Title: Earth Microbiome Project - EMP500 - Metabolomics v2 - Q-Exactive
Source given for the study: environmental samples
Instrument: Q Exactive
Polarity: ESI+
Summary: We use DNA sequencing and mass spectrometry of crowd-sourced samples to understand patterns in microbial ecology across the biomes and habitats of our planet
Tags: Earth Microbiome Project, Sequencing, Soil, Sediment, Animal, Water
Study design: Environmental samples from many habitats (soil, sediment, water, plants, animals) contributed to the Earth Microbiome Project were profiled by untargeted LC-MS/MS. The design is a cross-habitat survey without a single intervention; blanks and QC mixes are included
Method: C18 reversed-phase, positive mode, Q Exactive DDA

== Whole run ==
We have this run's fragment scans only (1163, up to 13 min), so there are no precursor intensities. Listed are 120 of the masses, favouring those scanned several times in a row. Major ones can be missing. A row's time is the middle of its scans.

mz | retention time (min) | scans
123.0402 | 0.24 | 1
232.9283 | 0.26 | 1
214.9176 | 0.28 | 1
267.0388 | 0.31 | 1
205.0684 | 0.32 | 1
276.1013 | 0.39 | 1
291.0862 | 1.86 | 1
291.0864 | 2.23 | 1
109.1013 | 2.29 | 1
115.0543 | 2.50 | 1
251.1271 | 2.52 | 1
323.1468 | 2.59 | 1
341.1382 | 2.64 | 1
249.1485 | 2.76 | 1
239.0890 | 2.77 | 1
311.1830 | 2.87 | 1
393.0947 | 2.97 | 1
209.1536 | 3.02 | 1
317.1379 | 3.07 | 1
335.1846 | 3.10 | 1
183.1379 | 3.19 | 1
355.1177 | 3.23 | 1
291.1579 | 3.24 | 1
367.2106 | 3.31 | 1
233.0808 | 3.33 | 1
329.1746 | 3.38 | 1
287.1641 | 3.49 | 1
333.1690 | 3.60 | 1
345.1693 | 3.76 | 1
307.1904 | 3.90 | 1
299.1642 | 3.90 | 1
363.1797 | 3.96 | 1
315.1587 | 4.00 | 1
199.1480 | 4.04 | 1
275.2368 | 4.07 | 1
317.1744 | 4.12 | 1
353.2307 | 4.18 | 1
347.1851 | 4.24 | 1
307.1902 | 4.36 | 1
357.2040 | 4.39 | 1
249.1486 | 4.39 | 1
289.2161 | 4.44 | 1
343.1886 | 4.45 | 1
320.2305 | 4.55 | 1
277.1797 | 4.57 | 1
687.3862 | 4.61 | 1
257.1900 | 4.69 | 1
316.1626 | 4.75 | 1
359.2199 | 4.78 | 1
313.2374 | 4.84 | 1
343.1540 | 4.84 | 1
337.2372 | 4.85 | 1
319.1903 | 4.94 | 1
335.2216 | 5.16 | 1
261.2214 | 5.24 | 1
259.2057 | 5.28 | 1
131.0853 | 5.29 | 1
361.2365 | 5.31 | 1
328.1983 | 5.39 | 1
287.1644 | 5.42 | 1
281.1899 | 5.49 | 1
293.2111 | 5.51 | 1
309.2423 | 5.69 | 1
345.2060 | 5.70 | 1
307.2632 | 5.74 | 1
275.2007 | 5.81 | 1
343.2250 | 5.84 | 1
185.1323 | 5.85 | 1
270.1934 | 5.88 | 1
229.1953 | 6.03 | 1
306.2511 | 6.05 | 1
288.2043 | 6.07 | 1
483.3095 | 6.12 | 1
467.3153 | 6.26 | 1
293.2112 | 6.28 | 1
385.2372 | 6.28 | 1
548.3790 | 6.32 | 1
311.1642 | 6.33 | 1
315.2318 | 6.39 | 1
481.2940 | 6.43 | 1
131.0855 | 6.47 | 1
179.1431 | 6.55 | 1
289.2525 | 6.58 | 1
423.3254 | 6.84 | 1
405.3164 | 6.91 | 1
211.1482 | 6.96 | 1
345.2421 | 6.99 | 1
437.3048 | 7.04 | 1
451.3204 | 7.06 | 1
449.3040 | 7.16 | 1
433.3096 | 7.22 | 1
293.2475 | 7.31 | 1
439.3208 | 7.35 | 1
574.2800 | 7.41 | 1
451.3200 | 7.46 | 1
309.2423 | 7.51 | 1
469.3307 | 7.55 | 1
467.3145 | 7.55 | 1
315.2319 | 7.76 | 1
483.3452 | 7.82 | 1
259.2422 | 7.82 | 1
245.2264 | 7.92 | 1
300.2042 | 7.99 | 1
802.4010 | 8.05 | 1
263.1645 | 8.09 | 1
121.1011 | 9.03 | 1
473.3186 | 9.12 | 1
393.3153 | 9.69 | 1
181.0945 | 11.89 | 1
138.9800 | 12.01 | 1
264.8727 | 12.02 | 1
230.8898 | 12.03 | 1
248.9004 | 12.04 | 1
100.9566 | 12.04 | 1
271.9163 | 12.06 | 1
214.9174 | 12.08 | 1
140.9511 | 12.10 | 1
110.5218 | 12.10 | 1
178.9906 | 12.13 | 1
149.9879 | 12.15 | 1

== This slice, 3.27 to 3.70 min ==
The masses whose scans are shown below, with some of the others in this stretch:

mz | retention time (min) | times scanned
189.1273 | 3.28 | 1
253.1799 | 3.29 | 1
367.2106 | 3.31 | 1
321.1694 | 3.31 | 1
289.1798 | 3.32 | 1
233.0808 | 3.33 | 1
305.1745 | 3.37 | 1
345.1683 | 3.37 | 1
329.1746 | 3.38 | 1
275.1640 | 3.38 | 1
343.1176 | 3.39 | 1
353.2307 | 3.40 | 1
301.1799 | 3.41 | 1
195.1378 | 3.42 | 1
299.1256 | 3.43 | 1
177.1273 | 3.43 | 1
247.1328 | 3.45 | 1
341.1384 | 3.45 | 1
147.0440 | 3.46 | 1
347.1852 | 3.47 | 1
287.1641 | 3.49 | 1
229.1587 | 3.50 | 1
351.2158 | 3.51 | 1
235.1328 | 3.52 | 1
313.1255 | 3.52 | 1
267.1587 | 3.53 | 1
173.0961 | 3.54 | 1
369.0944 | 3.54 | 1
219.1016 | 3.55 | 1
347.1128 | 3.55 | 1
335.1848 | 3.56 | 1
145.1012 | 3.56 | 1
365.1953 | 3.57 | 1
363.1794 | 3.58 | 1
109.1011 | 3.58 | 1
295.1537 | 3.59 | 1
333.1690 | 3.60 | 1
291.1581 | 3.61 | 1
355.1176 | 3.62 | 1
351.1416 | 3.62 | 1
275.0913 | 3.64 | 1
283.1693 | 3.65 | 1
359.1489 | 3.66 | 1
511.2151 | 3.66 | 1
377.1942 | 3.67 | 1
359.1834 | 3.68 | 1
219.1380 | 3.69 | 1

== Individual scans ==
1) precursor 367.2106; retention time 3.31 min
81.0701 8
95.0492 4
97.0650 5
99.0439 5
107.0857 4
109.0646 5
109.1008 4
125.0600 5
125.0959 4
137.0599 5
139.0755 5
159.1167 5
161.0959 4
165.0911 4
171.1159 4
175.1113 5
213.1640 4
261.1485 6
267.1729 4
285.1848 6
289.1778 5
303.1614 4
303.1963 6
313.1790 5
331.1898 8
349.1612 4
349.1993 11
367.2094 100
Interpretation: Tentative composition C20H31O6+. Another ion of the same compound would help confirm this.
Peaks: 81.0701: C6H9+ | 95.0492: C6H7O+ | 97.0650: C6H9O+ | 99.0439: C5H7O2+ | 107.0857: C8H11+ | 109.0646: C7H9O+ | 109.1008: C8H13+ | 125.0600: C7H9O2+ | 125.0959: C8H13O+ | 137.0599: C8H9O2+ | 139.0755: C8H11O2+ | 161.0959: C11H13O+ | 165.0911: C10H13O2+ | 175.1113: C12H15O+ | 213.1640: C16H21+ | 261.1485: C16H21O3+ | 285.1848: C19H25O2+ | 303.1963: C19H27O3+ (loss of CH2O2 + H2O) | 313.1790: C20H25O3+ (loss of 3 H2O) | 331.1898: C20H27O4+ (loss of 2 H2O) | 367.2094: C20H31O6+ precursor

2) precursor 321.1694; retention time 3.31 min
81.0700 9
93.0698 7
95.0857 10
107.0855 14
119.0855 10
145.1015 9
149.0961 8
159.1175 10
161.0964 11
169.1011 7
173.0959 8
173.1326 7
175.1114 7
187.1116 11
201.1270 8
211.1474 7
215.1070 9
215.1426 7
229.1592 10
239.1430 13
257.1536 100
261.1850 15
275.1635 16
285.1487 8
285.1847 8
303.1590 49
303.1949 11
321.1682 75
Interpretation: Ion C18H25O5+, likely [M+H]+ of C18H24O5; structure open.
Peaks: 81.0700: C6H9+ | 93.0698: C7H9+ | 95.0857: C7H11+ | 107.0855: C8H11+ | 119.0855: C9H11+ | 149.0961: C10H13O+ | 161.0964: C11H13O+ | 169.1011: C13H13+ | 173.0959: C12H13O+ | 175.1114: C12H15O+ | 187.1116: C13H15O+ | 201.1270: C14H17O+ | 211.1474: C16H19+ | 215.1070: C14H15O2+ | 215.1426: C15H19O+ | 229.1592: C16H21O+ (loss of C2H4O4) | 239.1430: C17H19O+ | 257.1536: C17H21O2+ (loss of CH2O2 + H2O) | 275.1635: C17H23O3+ (loss of CH2O2) | 285.1487: C18H21O3+ (loss of 2 H2O) | 303.1590: C18H23O4+ (loss of H2O) | 321.1682: C18H25O5+ precursor

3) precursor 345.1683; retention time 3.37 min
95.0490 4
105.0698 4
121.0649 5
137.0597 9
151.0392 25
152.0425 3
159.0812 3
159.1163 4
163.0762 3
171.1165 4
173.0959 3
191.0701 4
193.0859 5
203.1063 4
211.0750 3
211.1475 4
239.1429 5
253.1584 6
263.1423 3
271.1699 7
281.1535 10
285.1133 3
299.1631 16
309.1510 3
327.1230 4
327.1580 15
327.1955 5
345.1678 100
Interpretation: Mass differences fit H2O to 327.1580, CH2O2 to 299.1631. Fragments with one fitting formula: 137.0597 C8H9O2+, 121.0649 C8H9O+, 105.0698 C8H9+, 95.0490 C6H7O+.

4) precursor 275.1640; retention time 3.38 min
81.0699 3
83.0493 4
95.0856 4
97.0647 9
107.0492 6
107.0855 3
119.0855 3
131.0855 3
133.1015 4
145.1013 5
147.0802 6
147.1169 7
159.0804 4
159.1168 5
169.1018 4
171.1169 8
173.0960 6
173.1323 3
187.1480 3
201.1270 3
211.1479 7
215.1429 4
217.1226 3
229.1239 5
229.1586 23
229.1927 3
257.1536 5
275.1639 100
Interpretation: [M+H]+ of C17H22O3; a weak lead is CC12CCCC3(OC1=O)C2CC=C1CC(=O)CCC13C or something close to it.
Peaks: 81.0699: C6H9+ | 83.0493: C5H7O+ | 95.0856: C7H11+ | 97.0647: C6H9O+ | 107.0492: C7H7O+ | 107.0855: C8H11+ | 119.0855: C9H11+ | 147.0802: C10H11O+ | 159.0804: C11H11O+ | 169.1018: C13H13+ | 173.0960: C12H13O+ | 187.1480: C14H19+ (loss of C3H4O3) | 201.1270: C14H17O+ (loss of C3H6O2) | 211.1479: C16H19+ (loss of CH2O2 + H2O) | 215.1429: C15H19O+ (loss of C2H4O2) | 217.1226: C14H17O2+ (loss of C3H6O) | 229.1586: C16H21O+ (loss of CH2O2) | 257.1536: C17H21O2+ (loss of H2O) | 275.1639: C17H23O3+ precursor
Structure candidates for C17H22O3 [M+H]+, most likely first: CC12CCCC3(OC1=O)C2CC=C1CC(=O)CCC13C (0.19) | CC1(C(=O)O)CCCC2(C)C3=CC(=O)CCC3=CCC12 (0.07) | CC12CCC(=O)C=C1CCC1C2=CCCC1(C)C(=O)O (0.06) | CC1C(=O)CCC2(C)C1=CCC1(C(=O)O)CCCC=C21 (0.05) | none of these (0.63)

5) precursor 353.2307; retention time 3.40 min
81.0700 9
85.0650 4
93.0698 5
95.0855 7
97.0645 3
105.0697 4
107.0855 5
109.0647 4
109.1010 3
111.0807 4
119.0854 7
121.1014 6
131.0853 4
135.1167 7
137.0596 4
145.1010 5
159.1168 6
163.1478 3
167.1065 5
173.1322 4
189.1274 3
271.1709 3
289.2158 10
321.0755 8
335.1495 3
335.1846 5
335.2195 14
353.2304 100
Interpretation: Tentative composition C18H34NaO5+. This scan alone may not settle the call.
Peaks: 81.0700: C6H9+ | 85.0650: C5H9O+ | 93.0698: C7H9+ | 95.0855: C7H11+ | 97.0645: C6H9O+ | 105.0697: C8H9+ | 107.0855: C8H11+ | 109.0647: C7H9O+ | 109.1010: C8H13+ | 111.0807: C7H11O+ | 119.0854: C9H11+ | 137.0596: C8H9O2+ | 163.1478: C12H19+ | 167.1065: C10H15O2+ | 189.1274: C13H17O+ | 335.2195: C18H32NaO4+ (loss of H2O) | 353.2304: C18H34NaO5+ precursor

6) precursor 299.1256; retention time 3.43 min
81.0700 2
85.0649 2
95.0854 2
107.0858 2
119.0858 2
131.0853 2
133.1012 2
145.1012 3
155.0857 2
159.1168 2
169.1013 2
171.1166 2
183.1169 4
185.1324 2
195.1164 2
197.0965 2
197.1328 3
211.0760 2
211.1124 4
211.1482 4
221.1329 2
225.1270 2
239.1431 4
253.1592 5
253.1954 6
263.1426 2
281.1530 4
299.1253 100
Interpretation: Tentative composition C16H20NaO4+. Another ion of the same compound would help confirm this.
Peaks: 81.0700: C6H9+ | 85.0649: C5H9O+ | 95.0854: C7H11+ | 107.0858: C8H11+ | 119.0858: C9H11+ | 155.0857: C12H11+ | 169.1013: C13H13+ | 183.1169: C14H15+ | 185.1324: C14H17+ | 195.1164: C15H15+ | 197.0965: C14H13O+ | 197.1328: C15H17+ | 211.0760: C14H11O2+ | 211.1124: C15H15O+ | 225.1270: C16H17O+ | 299.1253: C16H20NaO4+ precursor

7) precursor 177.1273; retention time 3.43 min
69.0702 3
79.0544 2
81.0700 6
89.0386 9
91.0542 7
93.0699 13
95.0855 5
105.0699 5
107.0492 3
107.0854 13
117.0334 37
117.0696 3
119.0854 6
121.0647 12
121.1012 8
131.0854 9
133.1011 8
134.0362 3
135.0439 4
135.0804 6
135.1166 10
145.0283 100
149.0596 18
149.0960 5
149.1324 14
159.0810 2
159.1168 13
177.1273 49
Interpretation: The ion is C12H17O+.

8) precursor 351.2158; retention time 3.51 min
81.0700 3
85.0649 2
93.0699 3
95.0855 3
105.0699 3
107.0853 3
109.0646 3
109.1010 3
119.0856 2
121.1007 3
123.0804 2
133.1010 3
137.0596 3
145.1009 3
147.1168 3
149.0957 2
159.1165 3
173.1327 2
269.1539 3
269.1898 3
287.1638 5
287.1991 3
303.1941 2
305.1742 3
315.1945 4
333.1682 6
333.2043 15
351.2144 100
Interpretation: Mass differences fit H2O to 333.2043, 2 H2O to 315.1945, C2H6O to 305.1742, CH2O2 + H2O to 287.1991. Fragments with one fitting formula: 149.0957 C10H13O+, 137.0596 C8H9O2+, 123.0804 C8H11O+, 119.0856 C9H11+, 109.1010 C8H13+, 109.0646 C7H9O+, 107.0853 C8H11+, 105.0699 C8H9+, 95.0855 C7H11+, 93.0699 C7H9+, 85.0649 C5H9O+, 81.0700 C6H9+.

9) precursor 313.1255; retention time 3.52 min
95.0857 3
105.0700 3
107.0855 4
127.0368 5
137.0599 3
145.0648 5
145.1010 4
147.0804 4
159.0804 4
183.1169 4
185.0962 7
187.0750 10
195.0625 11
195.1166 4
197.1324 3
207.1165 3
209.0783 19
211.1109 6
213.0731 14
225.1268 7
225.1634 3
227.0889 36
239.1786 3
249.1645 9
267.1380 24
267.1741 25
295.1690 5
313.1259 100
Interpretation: Ion C13H22NaO7+, likely [M+Na]+ of C13H22O7; structure open. This scan alone may not settle the call.
Peaks: 95.0857: C7H11+ | 105.0700: C8H9+ | 107.0855: C8H11+ | 127.0368: C4H8NaO3+ | 137.0599: C8H9O2+ | 145.0648: C10H9O+ | 147.0804: C10H11O+ | 159.0804: C11H11O+ | 187.0750: C12H11O2+ | 195.0625: C8H12NaO4+ | 209.0783: C9H14NaO4+ | 213.0731: C8H14NaO5+ | 227.0889: C9H16NaO5+ (loss of C4H6O2) | 313.1259: C13H22NaO7+ precursor
Structure candidates for C13H22O7 [M+Na]+, most likely first: COC(=O)CC(C)OC(=O)CC(C)OC(=O)CC(C)O (0.27) | none of these (0.73)

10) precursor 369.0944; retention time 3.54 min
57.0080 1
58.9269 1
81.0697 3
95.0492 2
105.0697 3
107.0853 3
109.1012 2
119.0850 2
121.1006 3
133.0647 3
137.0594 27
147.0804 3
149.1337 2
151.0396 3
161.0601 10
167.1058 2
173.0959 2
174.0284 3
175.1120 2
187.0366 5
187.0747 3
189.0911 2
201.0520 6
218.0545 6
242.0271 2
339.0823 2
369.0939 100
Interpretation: Ion C18H18NaO7+, likely [M+Na]+ of C18H18O7; structure open. Another ion of the same compound would help confirm this.
Peaks: 81.0697: C6H9+ | 95.0492: C6H7O+ | 105.0697: C8H9+ | 107.0853: C8H11+ | 109.1012: C8H13+ | 119.0850: C9H11+ | 133.0647: C9H9O+ | 137.0594: C8H9O2+ | 147.0804: C10H11O+ | 151.0396: C8H7O3+ | 161.0601: C10H9O2+ | 167.1058: C10H15O2+ | 173.0959: C12H13O+ | 174.0284: C8H7NaO3+• | 175.1120: C12H15O+ | 187.0366: C9H8NaO3+ | 187.0747: C12H11O2+ | 189.0911: C12H13O2+ | 201.0520: C10H10NaO3+ | 218.0545: C10H11NaO4+• | 369.0939: C18H18NaO7+ precursor

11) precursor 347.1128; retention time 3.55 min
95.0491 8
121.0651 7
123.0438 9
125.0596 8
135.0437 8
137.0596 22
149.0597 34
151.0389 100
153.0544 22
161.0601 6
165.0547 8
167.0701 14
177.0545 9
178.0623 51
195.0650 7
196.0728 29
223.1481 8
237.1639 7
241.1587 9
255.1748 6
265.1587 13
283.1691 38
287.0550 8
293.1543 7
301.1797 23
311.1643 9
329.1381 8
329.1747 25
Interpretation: Comes out with scan 10, and the two masses fit one molecule, C18H18O7, as [M+Na]+ there and [M+H]+ here. So this ion is probably C18H19O7+.
Peaks: 95.0491: C6H7O+ | 121.0651: C8H9O+ | 123.0438: C7H7O2+ | 125.0596: C7H9O2+ | 135.0437: C8H7O2+ | 137.0596: C8H9O2+ | 149.0597: C9H9O2+ | 151.0389: C8H7O3+ | 153.0544: C8H9O3+ | 161.0601: C10H9O2+ | 165.0547: C9H9O3+ | 167.0701: C9H11O3+ | 177.0545: C10H9O3+ | 178.0623: C10H10O3+• | 195.0650: C10H11O4+ | 196.0728: C10H12O4+• | 287.0550: C15H11O6+ (loss of C3H8O)
Structure candidates for C18H18O7 [M+H]+, most likely first: COc1cc(C(=O)C(CO)Oc2ccc(C=O)cc2OC)ccc1O (in silico) (0.16) | none of these (0.84)

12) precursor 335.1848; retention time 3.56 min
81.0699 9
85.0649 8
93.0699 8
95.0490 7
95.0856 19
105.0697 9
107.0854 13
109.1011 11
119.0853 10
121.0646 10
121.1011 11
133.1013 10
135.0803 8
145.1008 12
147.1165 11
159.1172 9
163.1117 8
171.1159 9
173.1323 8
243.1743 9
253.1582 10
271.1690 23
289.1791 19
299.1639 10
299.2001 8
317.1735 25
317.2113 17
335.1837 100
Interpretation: The ion is C19H27O5+.
Peaks: 81.0699: C6H9+ | 85.0649: C5H9O+ | 93.0699: C7H9+ | 95.0490: C6H7O+ | 95.0856: C7H11+ | 105.0697: C8H9+ | 107.0854: C8H11+ | 109.1011: C8H13+ | 119.0853: C9H11+ | 121.0646: C8H9O+ | 135.0803: C9H11O+ | 163.1117: C11H15O+ | 243.1743: C17H23O+ (loss of C2H4O4) | 253.1582: C18H21O+ | 271.1690: C18H23O2+ (loss of CH2O2 + H2O) | 289.1791: C18H25O3+ (loss of CH2O2) | 299.1639: C19H23O3+ (loss of 2 H2O) | 335.1837: C19H27O5+ precursor

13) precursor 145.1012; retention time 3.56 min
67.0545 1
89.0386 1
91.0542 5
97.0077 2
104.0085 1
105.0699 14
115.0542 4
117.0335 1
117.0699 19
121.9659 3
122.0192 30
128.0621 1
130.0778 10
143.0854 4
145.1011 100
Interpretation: The ion is C11H13+.
Peaks: 91.0542: C7H7+ (loss of C4H6) | 105.0699: C8H9+ (loss of C3H4) | 115.0542: C9H7+ (loss of C2H6) | 117.0699: C9H9+ (loss of C2H4) | 130.0778: C10H10+•
Structure candidates for C11H14O [M+H-H2O]+, most likely first: 4-methyl-1,2,3,4-tetrahydronaphthalen-1-ol, CC1CCC(O)c2ccccc21 (0.04) | 1-methyl-3,4-dihydro-2H-naphthalen-1-ol, CC1(O)CCCc2ccccc21 (0.04) | 2,2-dimethyl-1,3-dihydroinden-1-ol, CC1(C)Cc2ccccc2C1O (0.03) | none of these (0.89)

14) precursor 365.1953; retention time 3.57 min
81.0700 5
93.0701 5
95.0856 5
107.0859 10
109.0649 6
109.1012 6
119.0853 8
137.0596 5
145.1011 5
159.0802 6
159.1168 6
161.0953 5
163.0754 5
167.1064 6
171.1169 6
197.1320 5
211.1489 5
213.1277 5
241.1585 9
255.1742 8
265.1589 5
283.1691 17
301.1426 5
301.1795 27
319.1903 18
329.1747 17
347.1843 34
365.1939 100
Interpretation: Ion C20H29O6+, likely [M+H]+ of C20H28O6; structure open.
Peaks: 81.0700: C6H9+ | 93.0701: C7H9+ | 95.0856: C7H11+ | 107.0859: C8H11+ | 109.0649: C7H9O+ | 109.1012: C8H13+ | 119.0853: C9H11+ | 137.0596: C8H9O2+ | 159.0802: C11H11O+ | 161.0953: C11H13O+ | 163.0754: C10H11O2+ | 167.1064: C10H15O2+ | 197.1320: C15H17+ | 211.1489: C16H19+ | 213.1277: C15H17O+ | 241.1585: C17H21O+ | 255.1742: C18H23O+ | 265.1589: C19H21O+ | 283.1691: C19H23O2+ | 301.1426: C18H21O4+ | 301.1795: C19H25O3+ (loss of CH2O2 + H2O) | 319.1903: C19H27O4+ (loss of CH2O2) | 329.1747: C20H25O4+ (loss of 2 H2O) | 347.1843: C20H27O5+ (loss of H2O) | 365.1939: C20H29O6+ precursor

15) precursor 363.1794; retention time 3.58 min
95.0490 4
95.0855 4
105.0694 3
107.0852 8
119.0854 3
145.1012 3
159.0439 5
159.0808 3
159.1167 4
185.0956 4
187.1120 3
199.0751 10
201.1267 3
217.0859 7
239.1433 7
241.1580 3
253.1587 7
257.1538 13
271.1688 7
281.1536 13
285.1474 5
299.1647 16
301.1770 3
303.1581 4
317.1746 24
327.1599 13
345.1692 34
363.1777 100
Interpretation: Mass differences fit H2O to 345.1692, CH2O2 to 317.1746, C2H4O2 to 303.1581. Candidate ion formulas, none certain: C20H27O6+, score 0.88. Top candidate: [M+H]+ of C20H26O6. Assuming C20H27O6+: assigned product ions: 345.1692 C20H25O5+, 327.1599 C20H23O4+, 317.1746 C19H25O4+, 303.1581 C18H23O4+, 299.1647 C19H23O3+, 281.1536 C19H21O2+, 271.1688 C18H23O2+, 257.1538 C17H21O2+, 253.1587 C18H21O+, 241.1580 C17H21O+, 239.1433 C17H19O+, 217.0859 C13H13O3+, 201.1267 C14H17O+, 199.0751 C13H11O2+, 187.1120 C13H15O+, 185.0956 C13H13O+, 159.0808 C11H11O+, 159.0439 C10H7O2+, 119.0854 C9H11+, 107.0852 C8H11+, 105.0694 C8H9+, 95.0855 C7H11+, 95.0490 C6H7O+. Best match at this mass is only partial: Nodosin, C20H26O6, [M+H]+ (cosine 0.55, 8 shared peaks).

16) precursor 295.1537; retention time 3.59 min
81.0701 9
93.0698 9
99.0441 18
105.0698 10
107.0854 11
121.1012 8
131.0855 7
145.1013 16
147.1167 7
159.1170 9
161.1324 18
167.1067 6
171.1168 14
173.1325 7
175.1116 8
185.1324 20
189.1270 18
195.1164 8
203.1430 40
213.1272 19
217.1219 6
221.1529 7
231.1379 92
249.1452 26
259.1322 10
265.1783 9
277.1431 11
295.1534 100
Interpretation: Tentative composition C16H23O5+. This spectrum alone may not be enough to confirm it.
Peaks: 81.0701: C6H9+ | 93.0698: C7H9+ | 99.0441: C5H7O2+ | 105.0698: C8H9+ | 107.0854: C8H11+ | 161.1324: C12H17+ | 167.1067: C10H15O2+ | 175.1116: C12H15O+ | 185.1324: C14H17+ | 189.1270: C13H17O+ | 195.1164: C15H15+ | 203.1430: C14H19O+ (loss of C2H4O4) | 213.1272: C15H17O+ | 217.1219: C14H17O2+ (loss of C2H6O3) | 221.1529: C14H21O2+ (loss of C2H2O3) | 231.1379: C15H19O2+ (loss of CH2O2 + H2O) | 259.1322: C16H19O3+ (loss of 2 H2O) | 277.1431: C16H21O4+ (loss of H2O) | 295.1534: C16H23O5+ precursor

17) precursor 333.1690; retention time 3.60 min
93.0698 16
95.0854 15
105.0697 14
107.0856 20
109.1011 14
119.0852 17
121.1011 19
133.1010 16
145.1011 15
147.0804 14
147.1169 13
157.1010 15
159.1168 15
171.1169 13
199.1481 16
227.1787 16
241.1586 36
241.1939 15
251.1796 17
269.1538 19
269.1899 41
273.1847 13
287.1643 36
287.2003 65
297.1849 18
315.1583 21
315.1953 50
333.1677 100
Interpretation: Tentative composition C19H25O5+.
Peaks: 93.0698: C7H9+ | 95.0854: C7H11+ | 105.0697: C8H9+ | 107.0856: C8H11+ | 109.1011: C8H13+ | 119.0852: C9H11+ | 147.0804: C10H11O+ | 199.1481: C15H19+ | 227.1787: C17H23+ | 241.1586: C17H21O+ (loss of C2H4O4) | 269.1538: C18H21O2+ (loss of CH2O2 + H2O) | 287.1643: C18H23O3+ (loss of CH2O2) | 315.1583: C19H23O4+ (loss of H2O) | 333.1677: C19H25O5+ precursor

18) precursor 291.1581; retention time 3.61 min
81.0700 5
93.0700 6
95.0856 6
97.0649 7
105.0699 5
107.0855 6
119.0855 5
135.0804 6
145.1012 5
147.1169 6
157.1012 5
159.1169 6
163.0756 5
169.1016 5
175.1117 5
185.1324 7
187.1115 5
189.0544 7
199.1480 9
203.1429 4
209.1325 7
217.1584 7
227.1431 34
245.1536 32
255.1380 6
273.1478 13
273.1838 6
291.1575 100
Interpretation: Level 3: related to the [M+H]+ ion of Burrodin, C=C1C(=O)OC2CC(C)C3C(O)CC(=O)C3(C)CC12, with +C2H2 (+26.0157 Da). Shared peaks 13, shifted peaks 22. Likely C17H22O4, observed as [M+H]+. Most simply C2H2 more (two carbons and a double bond), position undetermined. Treat the relationship as a lead only.
Peaks: 81.0700: C6H9+ | 93.0700: C7H9+ | 95.0856: C7H11+ | 105.0699: C8H9+ | 107.0855: C8H11+ | 119.0855: C9H11+ | 135.0804: C9H11O+ | 169.1016: C13H13+ | 175.1117: C12H15O+ | 185.1324: C14H17+ | 187.1115: C13H15O+ | 199.1480: C15H19+ (loss of C2H4O4) | 203.1429: C14H19O+ (loss of C3H4O3) | 209.1325: C16H17+ | 217.1584: C15H21O+ (loss of C2H2O3) | 227.1431: C16H19O+ (loss of CH2O2 + H2O) | 245.1536: C16H21O2+ (loss of CH2O2) | 255.1380: C17H19O2+ (loss of 2 H2O) | 273.1478: C17H21O3+ (loss of H2O) | 291.1575: C17H23O4+ precursor

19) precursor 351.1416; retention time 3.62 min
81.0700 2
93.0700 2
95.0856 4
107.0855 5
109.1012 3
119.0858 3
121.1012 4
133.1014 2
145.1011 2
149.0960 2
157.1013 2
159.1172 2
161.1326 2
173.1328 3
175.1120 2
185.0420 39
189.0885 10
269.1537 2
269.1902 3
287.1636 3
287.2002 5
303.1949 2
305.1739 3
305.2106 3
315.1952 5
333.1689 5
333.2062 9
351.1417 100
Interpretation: Ion C16H24NaO7+, likely [M+Na]+ of C16H24O7; structure open.
Peaks: 81.0700: C6H9+ | 93.0700: C7H9+ | 95.0856: C7H11+ | 107.0855: C8H11+ | 109.1012: C8H13+ | 119.0858: C9H11+ | 149.0960: C10H13O+ | 161.1326: C12H17+ | 175.1120: C12H15O+ | 185.0420: C6H10NaO5+ | 189.0885: C10H14NaO2+ | 351.1417: C16H24NaO7+ precursor

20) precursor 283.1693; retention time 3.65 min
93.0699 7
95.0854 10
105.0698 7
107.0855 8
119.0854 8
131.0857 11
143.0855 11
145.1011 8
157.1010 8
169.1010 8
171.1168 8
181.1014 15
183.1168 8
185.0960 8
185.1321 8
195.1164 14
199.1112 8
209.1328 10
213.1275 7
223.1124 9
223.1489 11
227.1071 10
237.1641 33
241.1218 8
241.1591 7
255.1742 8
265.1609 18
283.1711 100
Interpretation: Mass differences fit CO to 255.1742, CH2O2 to 237.1641, C4H8 to 227.1071, C2H4O2 to 223.1489. Fragments with one fitting formula: 169.1010 C13H13+, 143.0855 C11H11+, 119.0854 C9H11+, 107.0855 C8H11+, 105.0698 C8H9+, 95.0854 C7H11+, 93.0699 C7H9+.

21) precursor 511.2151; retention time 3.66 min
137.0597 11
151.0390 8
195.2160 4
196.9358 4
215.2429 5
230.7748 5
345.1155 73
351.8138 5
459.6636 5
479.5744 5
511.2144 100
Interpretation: Fragments with one fitting formula: 137.0597 C8H9O2+. Candidate ion formulas, none certain: C23H36NaO11+, score 0.34.

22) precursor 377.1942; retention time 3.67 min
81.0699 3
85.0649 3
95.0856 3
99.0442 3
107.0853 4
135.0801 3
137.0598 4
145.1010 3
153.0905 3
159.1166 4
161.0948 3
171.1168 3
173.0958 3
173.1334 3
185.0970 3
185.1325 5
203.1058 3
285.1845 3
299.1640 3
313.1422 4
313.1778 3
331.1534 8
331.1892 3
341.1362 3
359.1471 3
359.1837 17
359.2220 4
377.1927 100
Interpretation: Mass differences fit H2O to 359.1837, CH2O2 to 331.1892, C2H6O to 331.1534, CH2O2 + H2O to 313.1778. Fragments with one fitting formula: 137.0598 C8H9O2+, 135.0801 C9H11O+, 107.0853 C8H11+, 99.0442 C5H7O2+, 95.0856 C7H11+, 85.0649 C5H9O+, 81.0699 C6H9+.

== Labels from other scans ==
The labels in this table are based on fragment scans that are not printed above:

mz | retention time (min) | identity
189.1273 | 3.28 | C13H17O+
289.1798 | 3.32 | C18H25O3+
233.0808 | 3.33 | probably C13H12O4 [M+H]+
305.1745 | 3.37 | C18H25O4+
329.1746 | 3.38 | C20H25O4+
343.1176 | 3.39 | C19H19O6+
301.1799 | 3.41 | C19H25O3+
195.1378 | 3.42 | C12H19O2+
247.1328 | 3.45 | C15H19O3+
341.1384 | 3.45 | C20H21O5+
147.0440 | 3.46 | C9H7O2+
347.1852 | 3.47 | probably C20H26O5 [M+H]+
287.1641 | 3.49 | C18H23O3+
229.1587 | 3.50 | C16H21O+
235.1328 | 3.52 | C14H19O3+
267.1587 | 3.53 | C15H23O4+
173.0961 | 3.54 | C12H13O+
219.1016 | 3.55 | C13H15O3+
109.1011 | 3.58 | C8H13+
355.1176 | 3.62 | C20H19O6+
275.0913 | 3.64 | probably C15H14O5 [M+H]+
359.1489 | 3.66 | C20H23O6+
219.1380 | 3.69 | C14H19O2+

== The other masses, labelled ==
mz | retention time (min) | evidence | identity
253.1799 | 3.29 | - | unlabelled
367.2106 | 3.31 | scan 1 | tentatively C20H31O6+
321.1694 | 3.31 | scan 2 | probably C18H24O5 [M+H]+
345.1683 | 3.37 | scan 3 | unlabelled
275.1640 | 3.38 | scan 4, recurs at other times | tentatively CC12CCCC3(OC1=O)C2CC=C1CC(=O)CCC13C or an isomer, C17H22O3 [M+H]+ (perhaps background, or a peak's tail)
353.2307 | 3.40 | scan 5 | tentatively C18H34NaO5+
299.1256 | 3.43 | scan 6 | tentatively C16H20NaO4+
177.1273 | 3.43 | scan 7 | probably C12H17O+
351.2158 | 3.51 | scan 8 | unlabelled
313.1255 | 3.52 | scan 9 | probably C13H22O7 [M+Na]+
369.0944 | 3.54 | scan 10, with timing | probably [M+Na]+ of the molecule that gives 347.1128 (C18H18O7)
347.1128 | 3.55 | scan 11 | probably C18H18O7 [M+H]+
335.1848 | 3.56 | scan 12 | C19H27O5+
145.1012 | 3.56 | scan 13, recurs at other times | C11H13+ (perhaps background, or a peak's tail)
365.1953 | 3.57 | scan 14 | probably C20H28O6 [M+H]+
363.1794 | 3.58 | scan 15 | unlabelled
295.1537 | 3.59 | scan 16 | tentatively C16H23O5+
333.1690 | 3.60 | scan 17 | tentatively C19H25O5+
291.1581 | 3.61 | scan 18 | probably C17H22O4 [M+H]+
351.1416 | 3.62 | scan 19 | probably C16H24O7 [M+Na]+
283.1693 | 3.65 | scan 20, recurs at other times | unlabelled (perhaps background, or a peak's tail)
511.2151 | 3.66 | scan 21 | unlabelled
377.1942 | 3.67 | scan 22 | unlabelled
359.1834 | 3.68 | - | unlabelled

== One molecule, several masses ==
- At 3.55 min, 2 masses probably come from one molecule, C18H18O7: 347.1128 [M+H]+ and 369.0944 [M+Na]+.